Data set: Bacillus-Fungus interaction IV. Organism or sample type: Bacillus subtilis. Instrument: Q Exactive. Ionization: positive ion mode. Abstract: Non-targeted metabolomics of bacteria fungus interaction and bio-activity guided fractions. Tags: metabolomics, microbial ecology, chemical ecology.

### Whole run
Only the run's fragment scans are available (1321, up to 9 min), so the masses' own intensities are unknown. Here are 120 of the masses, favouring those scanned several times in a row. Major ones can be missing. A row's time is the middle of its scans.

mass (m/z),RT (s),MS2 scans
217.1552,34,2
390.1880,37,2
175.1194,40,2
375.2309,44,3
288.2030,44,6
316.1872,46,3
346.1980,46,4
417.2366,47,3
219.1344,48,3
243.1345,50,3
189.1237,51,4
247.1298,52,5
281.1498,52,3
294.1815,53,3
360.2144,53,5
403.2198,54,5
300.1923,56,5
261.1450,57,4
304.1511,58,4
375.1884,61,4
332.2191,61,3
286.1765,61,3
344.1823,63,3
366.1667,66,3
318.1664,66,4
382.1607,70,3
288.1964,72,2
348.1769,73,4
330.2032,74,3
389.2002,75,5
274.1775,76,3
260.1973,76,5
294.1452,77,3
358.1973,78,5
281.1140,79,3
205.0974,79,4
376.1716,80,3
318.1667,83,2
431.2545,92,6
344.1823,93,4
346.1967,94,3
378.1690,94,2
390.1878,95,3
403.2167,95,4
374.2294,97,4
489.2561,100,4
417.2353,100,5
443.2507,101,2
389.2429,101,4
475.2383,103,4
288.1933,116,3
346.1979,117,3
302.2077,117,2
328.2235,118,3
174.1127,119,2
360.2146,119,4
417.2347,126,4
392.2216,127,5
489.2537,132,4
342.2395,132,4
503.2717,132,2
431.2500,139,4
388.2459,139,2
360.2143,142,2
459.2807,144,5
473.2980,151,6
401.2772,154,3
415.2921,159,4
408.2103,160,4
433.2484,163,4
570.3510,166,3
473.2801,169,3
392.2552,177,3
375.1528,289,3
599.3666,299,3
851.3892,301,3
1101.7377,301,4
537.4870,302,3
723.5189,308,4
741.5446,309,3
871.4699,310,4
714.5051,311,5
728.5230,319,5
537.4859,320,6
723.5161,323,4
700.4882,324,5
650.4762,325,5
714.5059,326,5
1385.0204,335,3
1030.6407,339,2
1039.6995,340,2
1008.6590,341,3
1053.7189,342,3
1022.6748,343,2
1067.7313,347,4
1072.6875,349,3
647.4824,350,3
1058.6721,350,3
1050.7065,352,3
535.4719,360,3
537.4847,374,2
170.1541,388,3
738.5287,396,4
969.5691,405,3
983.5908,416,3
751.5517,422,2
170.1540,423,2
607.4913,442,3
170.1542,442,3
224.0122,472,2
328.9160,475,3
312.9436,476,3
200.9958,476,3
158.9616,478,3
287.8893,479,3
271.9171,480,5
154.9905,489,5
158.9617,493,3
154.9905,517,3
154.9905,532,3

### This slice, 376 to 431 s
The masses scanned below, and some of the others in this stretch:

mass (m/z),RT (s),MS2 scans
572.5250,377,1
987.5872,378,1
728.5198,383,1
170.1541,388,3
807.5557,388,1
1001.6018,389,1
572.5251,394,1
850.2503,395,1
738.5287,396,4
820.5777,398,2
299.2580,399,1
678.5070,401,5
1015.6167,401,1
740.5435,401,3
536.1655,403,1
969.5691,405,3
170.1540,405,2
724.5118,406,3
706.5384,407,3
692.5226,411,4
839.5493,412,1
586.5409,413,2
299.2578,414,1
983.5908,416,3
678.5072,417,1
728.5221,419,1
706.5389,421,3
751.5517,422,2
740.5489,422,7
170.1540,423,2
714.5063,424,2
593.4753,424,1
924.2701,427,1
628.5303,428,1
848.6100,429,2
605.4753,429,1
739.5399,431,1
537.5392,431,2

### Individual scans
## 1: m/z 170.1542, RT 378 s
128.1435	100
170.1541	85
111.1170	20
Likely formula C10H19NO ([M+H]+, ion C10H20NO+).
Fragment ions:
  170.1541: C10H20NO+ (precursor)
  128.1435: C8H18N+ (loss of C2H2O)
  111.1170: C8H15+ (loss of C2H5NO)

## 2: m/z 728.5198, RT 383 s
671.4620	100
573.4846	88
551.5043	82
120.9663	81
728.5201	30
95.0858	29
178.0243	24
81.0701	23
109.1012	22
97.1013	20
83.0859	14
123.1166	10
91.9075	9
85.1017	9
Likely formula C38H76NO8P ([M+Na]+, ion C38H76NNaO8P+). Class: Glycerophospholipids.
Fragment ions:
  728.5201: C38H76NNaO8P+ (precursor)
  671.4620: C35H69NaO8P+ (loss of C3H7N)
  573.4846: C35H66NaO4+
  551.5043: C35H67O4+
  178.0243: C3H10NNaO4P+
  123.1166: C9H15+
  109.1012: C8H13+
  97.1013: C7H13+
  95.0858: C7H11+
  85.1017: C6H13+
  83.0859: C6H11+
  81.0701: C6H9+
Possible structures for C38H76NO8P [M+Na]+ (probability):
  PE-NMe(16:0/16:0), CCCCCCCCCCCCCCCC(=O)OCC(COP(=O)(O)OCCNC)OC(=O)CCCCCCCCCCCCCCC, p=0.07
  CCCCCCCCCCCCCCCCC(=O)OCC(COP(=O)(O)OCCNC)OC(=O)CCCCCCCCCCCCCC (in silico), p=0.06
  CCCCCCCCCCCCCCCCC(=O)OC(COC(=O)CCCCCCCCCCCCCC)COP(=O)(O)OCCNC (in silico), p=0.03
  PE-NMe(18:0/14:0), CCCCCCCCCCCCCCCCCC(=O)OCC(COP(=O)(O)OCCNC)OC(=O)CCCCCCCCCCCCC, p=0.03
  none of these, p=0.81

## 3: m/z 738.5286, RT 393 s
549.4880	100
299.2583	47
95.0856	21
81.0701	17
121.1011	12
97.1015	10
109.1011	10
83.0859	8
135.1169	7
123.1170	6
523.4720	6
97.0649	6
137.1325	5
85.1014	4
PG 32:1, C38H73O10P, [M+NH4]+; phosphatidylglycerol (or its isomer BMP) by its class-specific fragments.
Fragment ions:
  549.4880: C35H65O4+
  523.4720: C33H63O4+
  299.2583: C18H35O3+
  137.1325: C10H17+
  135.1169: C10H15+
  123.1170: C9H15+
  121.1011: C9H13+
  109.1011: C8H13+
  97.1015: C7H13+
  97.0649: C6H9O+
  95.0856: C7H11+
  85.1014: C6H13+
  83.0859: C6H11+
  81.0701: C6H9+

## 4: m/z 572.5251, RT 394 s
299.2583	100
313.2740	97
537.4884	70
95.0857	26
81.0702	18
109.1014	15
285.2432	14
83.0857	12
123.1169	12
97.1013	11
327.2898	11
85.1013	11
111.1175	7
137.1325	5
Lipid: DG 15:0_16:0 (C34H66O5, [M+NH4]+).
Fragment ions:
  537.4884: C34H65O4+ (loss of H2O + NH3)
  327.2898: C20H39O3+
  313.2740: C19H37O3+
  299.2583: C18H35O3+
  285.2432: C17H33O3+
  137.1325: C10H17+
  123.1169: C9H15+
  111.1175: C8H15+
  109.1014: C8H13+
  97.1013: C7H13+
  95.0857: C7H11+
  85.1013: C6H13+
  83.0857: C6H11+
  81.0702: C6H9+

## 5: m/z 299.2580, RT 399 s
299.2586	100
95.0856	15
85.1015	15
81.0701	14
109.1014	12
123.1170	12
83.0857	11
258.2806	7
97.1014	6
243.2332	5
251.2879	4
Composition C18H35O3+; not identified further. May be an in-source fragment.
Fragment ions:
  299.2586: C18H35O3+ (precursor)
  243.2332: C15H31O2+ (loss of C3H4O)
  123.1170: C9H15+
  109.1014: C8H13+
  97.1014: C7H13+
  95.0856: C7H11+
  85.1015: C6H13+
  83.0857: C6H11+
  81.0701: C6H9+

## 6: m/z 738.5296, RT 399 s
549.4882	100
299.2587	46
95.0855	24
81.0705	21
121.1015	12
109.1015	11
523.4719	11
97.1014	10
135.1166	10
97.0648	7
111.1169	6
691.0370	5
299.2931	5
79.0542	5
phosphatidylglycerol (or its isomer BMP); PG 32:1; C38H73O10P; [M+NH4]+.
Fragment ions:
  549.4882: C35H65O4+
  523.4719: C33H63O4+
  299.2587: C18H35O3+
  135.1166: C10H15+
  121.1015: C9H13+
  111.1169: C8H15+
  109.1015: C8H13+
  97.1014: C7H13+
  97.0648: C6H9O+
  95.0855: C7H11+
  81.0705: C6H9+
  79.0542: C6H7+

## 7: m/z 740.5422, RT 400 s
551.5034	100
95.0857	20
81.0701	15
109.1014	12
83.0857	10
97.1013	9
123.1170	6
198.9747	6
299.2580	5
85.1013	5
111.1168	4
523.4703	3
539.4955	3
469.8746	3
Level 3: PG 32:0 | C38H75O10P | [M+NH4]+.
Fragment ions:
  551.5034: C35H67O4+
  299.2580: C18H35O3+
  123.1170: C9H15+
  109.1014: C8H13+
  97.1013: C7H13+
  95.0857: C7H11+
  85.1013: C6H13+
  83.0857: C6H11+
  81.0701: C6H9+

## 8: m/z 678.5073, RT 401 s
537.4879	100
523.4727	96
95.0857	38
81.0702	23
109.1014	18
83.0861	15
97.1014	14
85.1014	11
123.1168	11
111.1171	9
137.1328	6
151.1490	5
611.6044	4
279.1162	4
PE 31:0, C36H72NO8P, [M+H]+; phosphatidylethanolamine by its class-specific fragments. Sum composition; the individual chains are not resolved.
Fragment ions:
  537.4879: C34H65O4+
  523.4727: C33H63O4+
  151.1490: C11H19+
  137.1328: C10H17+
  123.1168: C9H15+
  111.1171: C8H15+
  109.1014: C8H13+
  97.1014: C7H13+
  95.0857: C7H11+
  85.1014: C6H13+
  83.0861: C6H11+
  81.0702: C6H9+

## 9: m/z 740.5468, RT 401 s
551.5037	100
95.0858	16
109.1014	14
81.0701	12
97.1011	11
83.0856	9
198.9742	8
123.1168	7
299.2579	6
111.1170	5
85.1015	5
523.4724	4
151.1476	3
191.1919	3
Level 3: PG 32:0 | C38H75O10P | [M+NH4]+.
Fragment ions:
  551.5037: C35H67O4+
  523.4724: C33H63O4+
  299.2579: C18H35O3+
  123.1168: C9H15+
  111.1170: C8H15+
  109.1014: C8H13+
  97.1011: C7H13+
  95.0858: C7H11+
  85.1015: C6H13+
  83.0856: C6H11+
  81.0701: C6H9+

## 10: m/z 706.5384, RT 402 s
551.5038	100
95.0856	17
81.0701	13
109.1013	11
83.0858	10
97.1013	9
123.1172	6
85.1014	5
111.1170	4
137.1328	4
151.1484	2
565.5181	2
Composition C38H77NO8P+; not identified further. Class: Glycerophospholipids.
Fragment ions:
  551.5038: C35H67O4+
  123.1172: C9H15+
  111.1170: C8H15+
  109.1013: C8H13+
  97.1013: C7H13+
  95.0856: C7H11+
  85.1014: C6H13+
  83.0858: C6H11+
  81.0701: C6H9+

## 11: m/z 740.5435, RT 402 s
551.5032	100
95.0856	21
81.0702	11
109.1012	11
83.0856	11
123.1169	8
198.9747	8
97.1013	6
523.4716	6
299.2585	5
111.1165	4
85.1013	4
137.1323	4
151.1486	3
Level 3: PG 32:0 | C38H75O10P | [M+NH4]+.
Fragment ions:
  551.5032: C35H67O4+
  523.4716: C33H63O4+
  299.2585: C18H35O3+
  123.1169: C9H15+
  111.1165: C8H15+
  109.1012: C8H13+
  97.1013: C7H13+
  95.0856: C7H11+
  83.0856: C6H11+
  81.0702: C6H9+

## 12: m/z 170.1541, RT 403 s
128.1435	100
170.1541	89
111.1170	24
Likely formula C10H19NO ([M+H]+, ion C10H20NO+).
Fragment ions:
  170.1541: C10H20NO+ (precursor)
  128.1435: C8H18N+ (loss of C2H2O)
  111.1170: C8H15+ (loss of C2H5NO)

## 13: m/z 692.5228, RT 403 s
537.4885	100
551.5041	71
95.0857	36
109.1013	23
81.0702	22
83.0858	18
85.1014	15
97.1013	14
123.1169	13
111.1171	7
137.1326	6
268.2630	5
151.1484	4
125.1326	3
[M+H]+ of PE 32:0, C37H74NO8P (rule-based lipid annotation). Only the total of carbons and double bonds is known.
Fragment ions:
  551.5041: C35H67O4+
  537.4885: C34H65O4+
  268.2630: C17H34NO+
  137.1326: C10H17+
  123.1169: C9H15+
  111.1171: C8H15+
  109.1013: C8H13+
  97.1013: C7H13+
  95.0857: C7H11+
  85.1014: C6H13+
  83.0858: C6H11+
  81.0702: C6H9+

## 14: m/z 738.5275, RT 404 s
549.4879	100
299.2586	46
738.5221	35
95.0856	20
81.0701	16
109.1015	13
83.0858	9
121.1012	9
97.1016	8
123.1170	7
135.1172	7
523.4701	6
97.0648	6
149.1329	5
Level 3: PG 32:1 | C38H73O10P | [M+NH4]+.
Fragment ions:
  738.5221: C38H77NO10P+ (precursor)
  549.4879: C35H65O4+
  299.2586: C18H35O3+
  149.1329: C11H17+
  135.1172: C10H15+
  123.1170: C9H15+
  121.1012: C9H13+
  109.1015: C8H13+
  97.1016: C7H13+
  97.0648: C6H9O+
  95.0856: C7H11+
  83.0858: C6H11+
  81.0701: C6H9+

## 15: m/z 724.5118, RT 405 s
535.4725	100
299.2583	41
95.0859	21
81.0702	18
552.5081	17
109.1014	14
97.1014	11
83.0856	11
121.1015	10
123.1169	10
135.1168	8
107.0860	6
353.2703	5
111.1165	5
Level 3: PG 31:1 | C37H71O10P | [M+NH4]+.
Fragment ions:
  535.4725: C34H63O4+
  353.2703: C21H37O4+
  299.2583: C18H35O3+
  135.1168: C10H15+
  123.1169: C9H15+
  121.1015: C9H13+
  111.1165: C8H15+
  109.1014: C8H13+
  107.0860: C8H11+
  97.1014: C7H13+
  95.0859: C7H11+
  83.0856: C6H11+
  81.0702: C6H9+

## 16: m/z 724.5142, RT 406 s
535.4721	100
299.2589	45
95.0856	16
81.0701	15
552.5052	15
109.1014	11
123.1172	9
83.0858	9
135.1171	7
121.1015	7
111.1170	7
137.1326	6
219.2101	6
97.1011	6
PG 31:1, C37H71O10P, [M+NH4]+; phosphatidylglycerol (or its isomer BMP) by its class-specific fragments.
Fragment ions:
  535.4721: C34H63O4+
  299.2589: C18H35O3+
  219.2101: C16H27+
  137.1326: C10H17+
  135.1171: C10H15+
  123.1172: C9H15+
  121.1015: C9H13+
  111.1170: C8H15+
  109.1014: C8H13+
  97.1011: C7H13+
  95.0856: C7H11+
  83.0858: C6H11+
  81.0701: C6H9+

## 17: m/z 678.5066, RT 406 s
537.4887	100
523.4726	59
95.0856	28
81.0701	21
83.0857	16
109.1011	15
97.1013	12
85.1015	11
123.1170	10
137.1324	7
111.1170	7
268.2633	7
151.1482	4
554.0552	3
[M+H]+ of PE 31:0, C36H72NO8P (rule-based lipid annotation).
Fragment ions:
  537.4887: C34H65O4+
  523.4726: C33H63O4+
  268.2633: C17H34NO+
  137.1324: C10H17+
  123.1170: C9H15+
  111.1170: C8H15+
  109.1011: C8H13+
  97.1013: C7H13+
  95.0856: C7H11+
  85.1015: C6H13+
  83.0857: C6H11+
  81.0701: C6H9+

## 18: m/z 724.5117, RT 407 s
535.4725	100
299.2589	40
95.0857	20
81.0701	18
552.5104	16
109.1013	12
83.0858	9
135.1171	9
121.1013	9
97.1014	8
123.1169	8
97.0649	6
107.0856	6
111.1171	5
Fragments are those of a phosphatidylglycerol (or its isomer BMP). Mass fits PG 31:1, C37H71O10P, as [M+NH4]+.
Fragment ions:
  535.4725: C34H63O4+
  299.2589: C18H35O3+
  135.1171: C10H15+
  123.1169: C9H15+
  121.1013: C9H13+
  111.1171: C8H15+
  109.1013: C8H13+
  107.0856: C8H11+
  97.1014: C7H13+
  97.0649: C6H9O+
  95.0857: C7H11+
  83.0858: C6H11+
  81.0701: C6H9+

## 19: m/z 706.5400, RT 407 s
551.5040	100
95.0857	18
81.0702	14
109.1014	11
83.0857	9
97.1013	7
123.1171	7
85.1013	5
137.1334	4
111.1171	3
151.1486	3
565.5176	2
Composition C38H77NO8P+; not identified further. Class: Glycerophospholipids.
Fragment ions:
  551.5040: C35H67O4+
  137.1334: C10H17+
  123.1171: C9H15+
  109.1014: C8H13+
  97.1013: C7H13+
  95.0857: C7H11+
  85.1013: C6H13+
  83.0857: C6H11+
  81.0702: C6H9+

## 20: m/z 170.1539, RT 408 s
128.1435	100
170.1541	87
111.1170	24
Likely formula C10H19NO ([M+H]+, ion C10H20NO+).
Fragment ions:
  170.1541: C10H20NO+ (precursor)
  128.1435: C8H18N+ (loss of C2H2O)
  111.1170: C8H15+ (loss of C2H5NO)

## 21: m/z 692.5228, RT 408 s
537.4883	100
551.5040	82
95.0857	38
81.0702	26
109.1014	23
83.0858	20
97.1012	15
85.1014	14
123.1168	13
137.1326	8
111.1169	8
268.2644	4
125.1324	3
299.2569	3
[M+H]+ of PE 32:0, C37H74NO8P (rule-based lipid annotation).
Fragment ions:
  551.5040: C35H67O4+
  537.4883: C34H65O4+
  268.2644: C17H34NO+
  137.1326: C10H17+
  123.1168: C9H15+
  111.1169: C8H15+
  109.1014: C8H13+
  97.1012: C7H13+
  95.0857: C7H11+
  85.1014: C6H13+
  83.0858: C6H11+
  81.0702: C6H9+

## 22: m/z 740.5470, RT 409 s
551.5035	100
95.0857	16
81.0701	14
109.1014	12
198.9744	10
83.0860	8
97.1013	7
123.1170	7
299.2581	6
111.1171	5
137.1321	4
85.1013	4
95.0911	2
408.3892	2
PG 32:0, C38H75O10P, [M+NH4]+; phosphatidylglycerol (or its isomer BMP) by its class-specific fragments.
Fragment ions:
  551.5035: C35H67O4+
  299.2581: C18H35O3+
  137.1321: C10H17+
  123.1170: C9H15+
  111.1171: C8H15+
  109.1014: C8H13+
  97.1013: C7H13+
  95.0857: C7H11+
  85.1013: C6H13+
  83.0860: C6H11+
  81.0701: C6H9+

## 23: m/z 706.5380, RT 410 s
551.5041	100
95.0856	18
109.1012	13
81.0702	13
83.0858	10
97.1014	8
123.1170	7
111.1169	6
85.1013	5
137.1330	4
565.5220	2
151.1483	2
Composition C38H77NO8P+; not identified further. Class: Glycerophospholipids.
Fragment ions:
  551.5041: C35H67O4+
  137.1330: C10H17+
  123.1170: C9H15+
  111.1169: C8H15+
  109.1012: C8H13+
  97.1014: C7H13+
  95.0856: C7H11+
  85.1013: C6H13+
  83.0858: C6H11+
  81.0702: C6H9+

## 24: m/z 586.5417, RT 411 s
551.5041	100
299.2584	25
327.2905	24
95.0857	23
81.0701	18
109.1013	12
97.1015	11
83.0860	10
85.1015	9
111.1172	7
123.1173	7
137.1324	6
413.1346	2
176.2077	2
[M+NH4]+ of DG 15:0_17:0, C35H68O5 (rule-based lipid annotation).
Fragment ions:
  551.5041: C35H67O4+ (loss of H2O + NH3)
  327.2905: C20H39O3+
  299.2584: C18H35O3+
  137.1324: C10H17+
  123.1173: C9H15+
  111.1172: C8H15+
  109.1013: C8H13+
  97.1015: C7H13+
  95.0857: C7H11+
  85.1015: C6H13+
  83.0860: C6H11+
  81.0701: C6H9+

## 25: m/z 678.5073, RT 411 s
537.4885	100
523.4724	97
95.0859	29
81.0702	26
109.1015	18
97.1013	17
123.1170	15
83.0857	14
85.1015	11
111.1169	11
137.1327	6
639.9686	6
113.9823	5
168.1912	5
PE 31:0, C36H72NO8P, [M+H]+; phosphatidylethanolamine by its class-specific fragments.
Fragment ions:
  537.4885: C34H65O4+
  523.4724: C33H63O4+
  137.1327: C10H17+
  123.1170: C9H15+
  113.9823: C3NO4+
  111.1169: C8H15+
  109.1015: C8H13+
  97.1013: C7H13+
  95.0859: C7H11+
  85.1015: C6H13+
  83.0857: C6H11+
  81.0702: C6H9+

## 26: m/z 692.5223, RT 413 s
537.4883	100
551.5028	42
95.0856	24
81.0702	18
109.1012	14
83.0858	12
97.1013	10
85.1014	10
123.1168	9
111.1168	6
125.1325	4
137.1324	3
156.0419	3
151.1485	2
Level 3: PE 32:0 | C37H74NO8P | [M+H]+.
Fragment ions:
  551.5028: C35H67O4+
  537.4883: C34H65O4+
  125.1325: C9H17+
  123.1168: C9H15+
  111.1168: C8H15+
  109.1012: C8H13+
  97.1013: C7H13+
  95.0856: C7H11+
  85.1014: C6H13+
  83.0858: C6H11+
  81.0702: C6H9+

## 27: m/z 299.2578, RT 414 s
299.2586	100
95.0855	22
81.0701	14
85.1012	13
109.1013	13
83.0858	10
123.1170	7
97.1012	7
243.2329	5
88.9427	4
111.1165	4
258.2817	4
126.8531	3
Composition C18H35O3+; not identified further. May be an in-source fragment.
Fragment ions:
  299.2586: C18H35O3+ (precursor)
  243.2329: C15H31O2+ (loss of C3H4O)
  123.1170: C9H15+
  111.1165: C8H15+
  109.1013: C8H13+
  97.1012: C7H13+
  95.0855: C7H11+
  85.1012: C6H13+
  83.0858: C6H11+
  81.0701: C6H9+

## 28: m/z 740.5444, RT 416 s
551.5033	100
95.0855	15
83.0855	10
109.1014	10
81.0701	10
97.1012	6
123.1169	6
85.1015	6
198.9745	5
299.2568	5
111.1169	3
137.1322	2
phosphatidylglycerol (or its isomer BMP); PG 32:0; C38H75O10P; [M+NH4]+.
Fragment ions:
  551.5033: C35H67O4+
  123.1169: C9H15+
  109.1014: C8H13+
  97.1012: C7H13+
  95.0855: C7H11+
  85.1015: C6H13+
  83.0855: C6H11+
  81.0701: C6H9+

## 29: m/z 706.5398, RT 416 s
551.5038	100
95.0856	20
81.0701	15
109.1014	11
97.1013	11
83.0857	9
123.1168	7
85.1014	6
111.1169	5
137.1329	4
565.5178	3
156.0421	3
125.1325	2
Composition C38H77NO8P+; not identified further. Class: Glycerophospholipids.
Fragment ions:
  551.5038: C35H67O4+
  123.1168: C9H15+
  111.1169: C8H15+
  109.1014: C8H13+
  97.1013: C7H13+
  95.0856: C7H11+
  85.1014: C6H13+
  83.0857: C6H11+
  81.0701: C6H9+

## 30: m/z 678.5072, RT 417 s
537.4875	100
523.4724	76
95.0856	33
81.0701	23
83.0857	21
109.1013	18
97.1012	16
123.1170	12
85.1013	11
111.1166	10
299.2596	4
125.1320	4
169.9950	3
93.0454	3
phosphatidylethanolamine; PE 31:0; C36H72NO8P; [M+H]+.
Fragment ions:
  537.4875: C34H65O4+
  523.4724: C33H63O4+
  299.2596: C18H35O3+
  123.1170: C9H15+
  111.1166: C8H15+
  109.1013: C8H13+
  97.1012: C7H13+
  95.0856: C7H11+
  85.1013: C6H13+
  83.0857: C6H11+
  81.0701: C6H9+

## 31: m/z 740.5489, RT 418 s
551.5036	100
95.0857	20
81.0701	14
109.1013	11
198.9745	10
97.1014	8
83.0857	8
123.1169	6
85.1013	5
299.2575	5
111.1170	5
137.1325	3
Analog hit: PG 31:1 | [M+NH4]+ | delta +16.0313 | +CH4. So [M+NH4]+ of C38H75O10P. The link is tentative.
Fragment ions:
  551.5036: C35H67O4+
  299.2575: C18H35O3+
  137.1325: C10H17+
  111.1170: C8H15+
  109.1013: C8H13+
  97.1014: C7H13+
  95.0857: C7H11+
  85.1013: C6H13+
  83.0857: C6H11+
  81.0701: C6H9+

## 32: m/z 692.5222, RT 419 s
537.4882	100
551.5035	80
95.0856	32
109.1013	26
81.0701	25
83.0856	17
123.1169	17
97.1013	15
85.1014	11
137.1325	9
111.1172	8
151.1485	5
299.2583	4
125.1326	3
PE 32:0, C37H74NO8P, [M+H]+; phosphatidylethanolamine by its class-specific fragments.
Fragment ions:
  551.5035: C35H67O4+
  537.4882: C34H65O4+
  151.1485: C11H19+
  137.1325: C10H17+
  123.1169: C9H15+
  111.1172: C8H15+
  109.1013: C8H13+
  97.1013: C7H13+
  95.0856: C7H11+
  85.1014: C6H13+
  83.0856: C6H11+
  81.0701: C6H9+

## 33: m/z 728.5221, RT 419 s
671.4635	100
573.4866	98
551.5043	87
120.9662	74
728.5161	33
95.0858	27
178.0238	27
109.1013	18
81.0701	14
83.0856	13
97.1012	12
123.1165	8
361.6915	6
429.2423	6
Likely formula C38H76NO8P ([M+Na]+, ion C38H76NNaO8P+). Class: Glycerophospholipids.
Fragment ions:
  728.5161: C38H76NNaO8P+ (precursor)
  671.4635: C35H69NaO8P+ (loss of C3H7N)
  551.5043: C35H67O4+
  178.0238: C3H10NNaO4P+
  123.1165: C9H15+
  109.1013: C8H13+
  97.1012: C7H13+
  95.0858: C7H11+
  83.0856: C6H11+
  81.0701: C6H9+
Possible structures for C38H76NO8P [M+Na]+ (probability):
  PE-NMe(16:0/16:0), CCCCCCCCCCCCCCCC(=O)OCC(COP(=O)(O)OCCNC)OC(=O)CCCCCCCCCCCCCCC, p=0.07
  CCCCCCCCCCCCCCCCC(=O)OCC(COP(=O)(O)OCCNC)OC(=O)CCCCCCCCCCCCCC (in silico), p=0.06
  CCCCCCCCCCCCCCCCC(=O)OC(COC(=O)CCCCCCCCCCCCCC)COP(=O)(O)OCCNC (in silico), p=0.03
  PE-NMe(18:0/14:0), CCCCCCCCCCCCCCCCCC(=O)OCC(COP(=O)(O)OCCNC)OC(=O)CCCCCCCCCCCCC, p=0.03
  none of these, p=0.81

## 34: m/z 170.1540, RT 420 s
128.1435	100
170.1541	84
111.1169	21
Likely formula C10H19NO ([M+H]+, ion C10H20NO+).
Fragment ions:
  170.1541: C10H20NO+ (precursor)
  128.1435: C8H18N+ (loss of C2H2O)
  111.1169: C8H15+ (loss of C2H5NO)

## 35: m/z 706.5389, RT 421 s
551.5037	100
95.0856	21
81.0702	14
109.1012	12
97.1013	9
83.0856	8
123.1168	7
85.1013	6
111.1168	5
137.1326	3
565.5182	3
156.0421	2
Composition C38H77NO8P+; not identified further. Class: Glycerophospholipids.
Fragment ions:
  551.5037: C35H67O4+
  123.1168: C9H15+
  111.1168: C8H15+
  109.1012: C8H13+
  97.1013: C7H13+
  95.0856: C7H11+
  85.1013: C6H13+
  83.0856: C6H11+
  81.0702: C6H9+

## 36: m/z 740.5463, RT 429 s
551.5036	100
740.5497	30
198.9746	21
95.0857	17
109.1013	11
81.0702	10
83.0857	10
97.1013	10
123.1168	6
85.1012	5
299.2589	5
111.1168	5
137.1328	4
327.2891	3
Composition C38H79NO10P+; not identified further. Class: Glycerophospholipids.
Fragment ions:
  740.5497: C38H79NO10P+ (precursor)
  551.5036: C35H67O4+
  299.2589: C18H35O3+
  123.1168: C9H15+
  111.1168: C8H15+
  109.1013: C8H13+
  97.1013: C7H13+
  95.0857: C7H11+
  85.1012: C6H13+
  83.0857: C6H11+
  81.0702: C6H9+

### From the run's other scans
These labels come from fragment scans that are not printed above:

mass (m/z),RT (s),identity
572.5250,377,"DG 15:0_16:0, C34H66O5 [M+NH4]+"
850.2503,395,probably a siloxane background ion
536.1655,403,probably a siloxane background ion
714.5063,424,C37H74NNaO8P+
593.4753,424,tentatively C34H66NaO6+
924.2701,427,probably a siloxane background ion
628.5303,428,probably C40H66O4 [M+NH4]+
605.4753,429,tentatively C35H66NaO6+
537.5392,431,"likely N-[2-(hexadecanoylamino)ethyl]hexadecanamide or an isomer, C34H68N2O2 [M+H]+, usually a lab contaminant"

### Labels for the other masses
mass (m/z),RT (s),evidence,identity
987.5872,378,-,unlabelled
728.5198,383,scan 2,probably C38H76NO8P [M+Na]+
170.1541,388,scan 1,probably C10H19NO [M+H]+
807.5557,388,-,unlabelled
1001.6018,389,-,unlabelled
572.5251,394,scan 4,"DG 15:0_16:0, C34H66O5 [M+NH4]+"
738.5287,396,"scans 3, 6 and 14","PG 32:1 or its isomer BMP, C38H73O10P [M+NH4]+"
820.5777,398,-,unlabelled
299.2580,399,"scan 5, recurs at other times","C18H35O3+ (perhaps background, or a peak's tail)"
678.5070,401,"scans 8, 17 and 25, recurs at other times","PE 31:0, C36H72NO8P [M+H]+ (perhaps background, or a peak's tail)"
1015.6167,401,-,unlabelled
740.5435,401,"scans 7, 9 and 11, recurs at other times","PG 32:0 or its isomer BMP, C38H75O10P [M+NH4]+ (perhaps background, or a peak's tail)"
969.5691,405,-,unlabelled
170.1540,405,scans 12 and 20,probably C10H19NO [M+H]+
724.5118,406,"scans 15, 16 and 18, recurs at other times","PG 31:1 or its isomer BMP, C37H71O10P [M+NH4]+ (perhaps background, or a peak's tail)"
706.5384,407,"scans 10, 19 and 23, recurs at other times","C38H77NO8P+ (perhaps background, or a peak's tail)"
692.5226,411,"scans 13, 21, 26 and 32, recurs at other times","PE 32:0, C37H74NO8P [M+H]+ (perhaps background, or a peak's tail)"
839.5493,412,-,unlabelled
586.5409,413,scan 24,"DG 15:0_17:0, C35H68O5 [M+NH4]+"
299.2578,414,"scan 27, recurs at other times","C18H35O3+ (perhaps background, or a peak's tail)"
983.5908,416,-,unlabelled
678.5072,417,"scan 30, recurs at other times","PE 31:0, C36H72NO8P [M+H]+ (perhaps background, or a peak's tail)"
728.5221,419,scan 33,probably C38H76NO8P [M+Na]+
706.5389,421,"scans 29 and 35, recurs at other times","C38H77NO8P+ (perhaps background, or a peak's tail)"
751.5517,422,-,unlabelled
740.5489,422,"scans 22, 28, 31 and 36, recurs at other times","PG 32:0 or its isomer BMP, C38H75O10P [M+NH4]+ (perhaps background, or a peak's tail)"
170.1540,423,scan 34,probably C10H19NO [M+H]+
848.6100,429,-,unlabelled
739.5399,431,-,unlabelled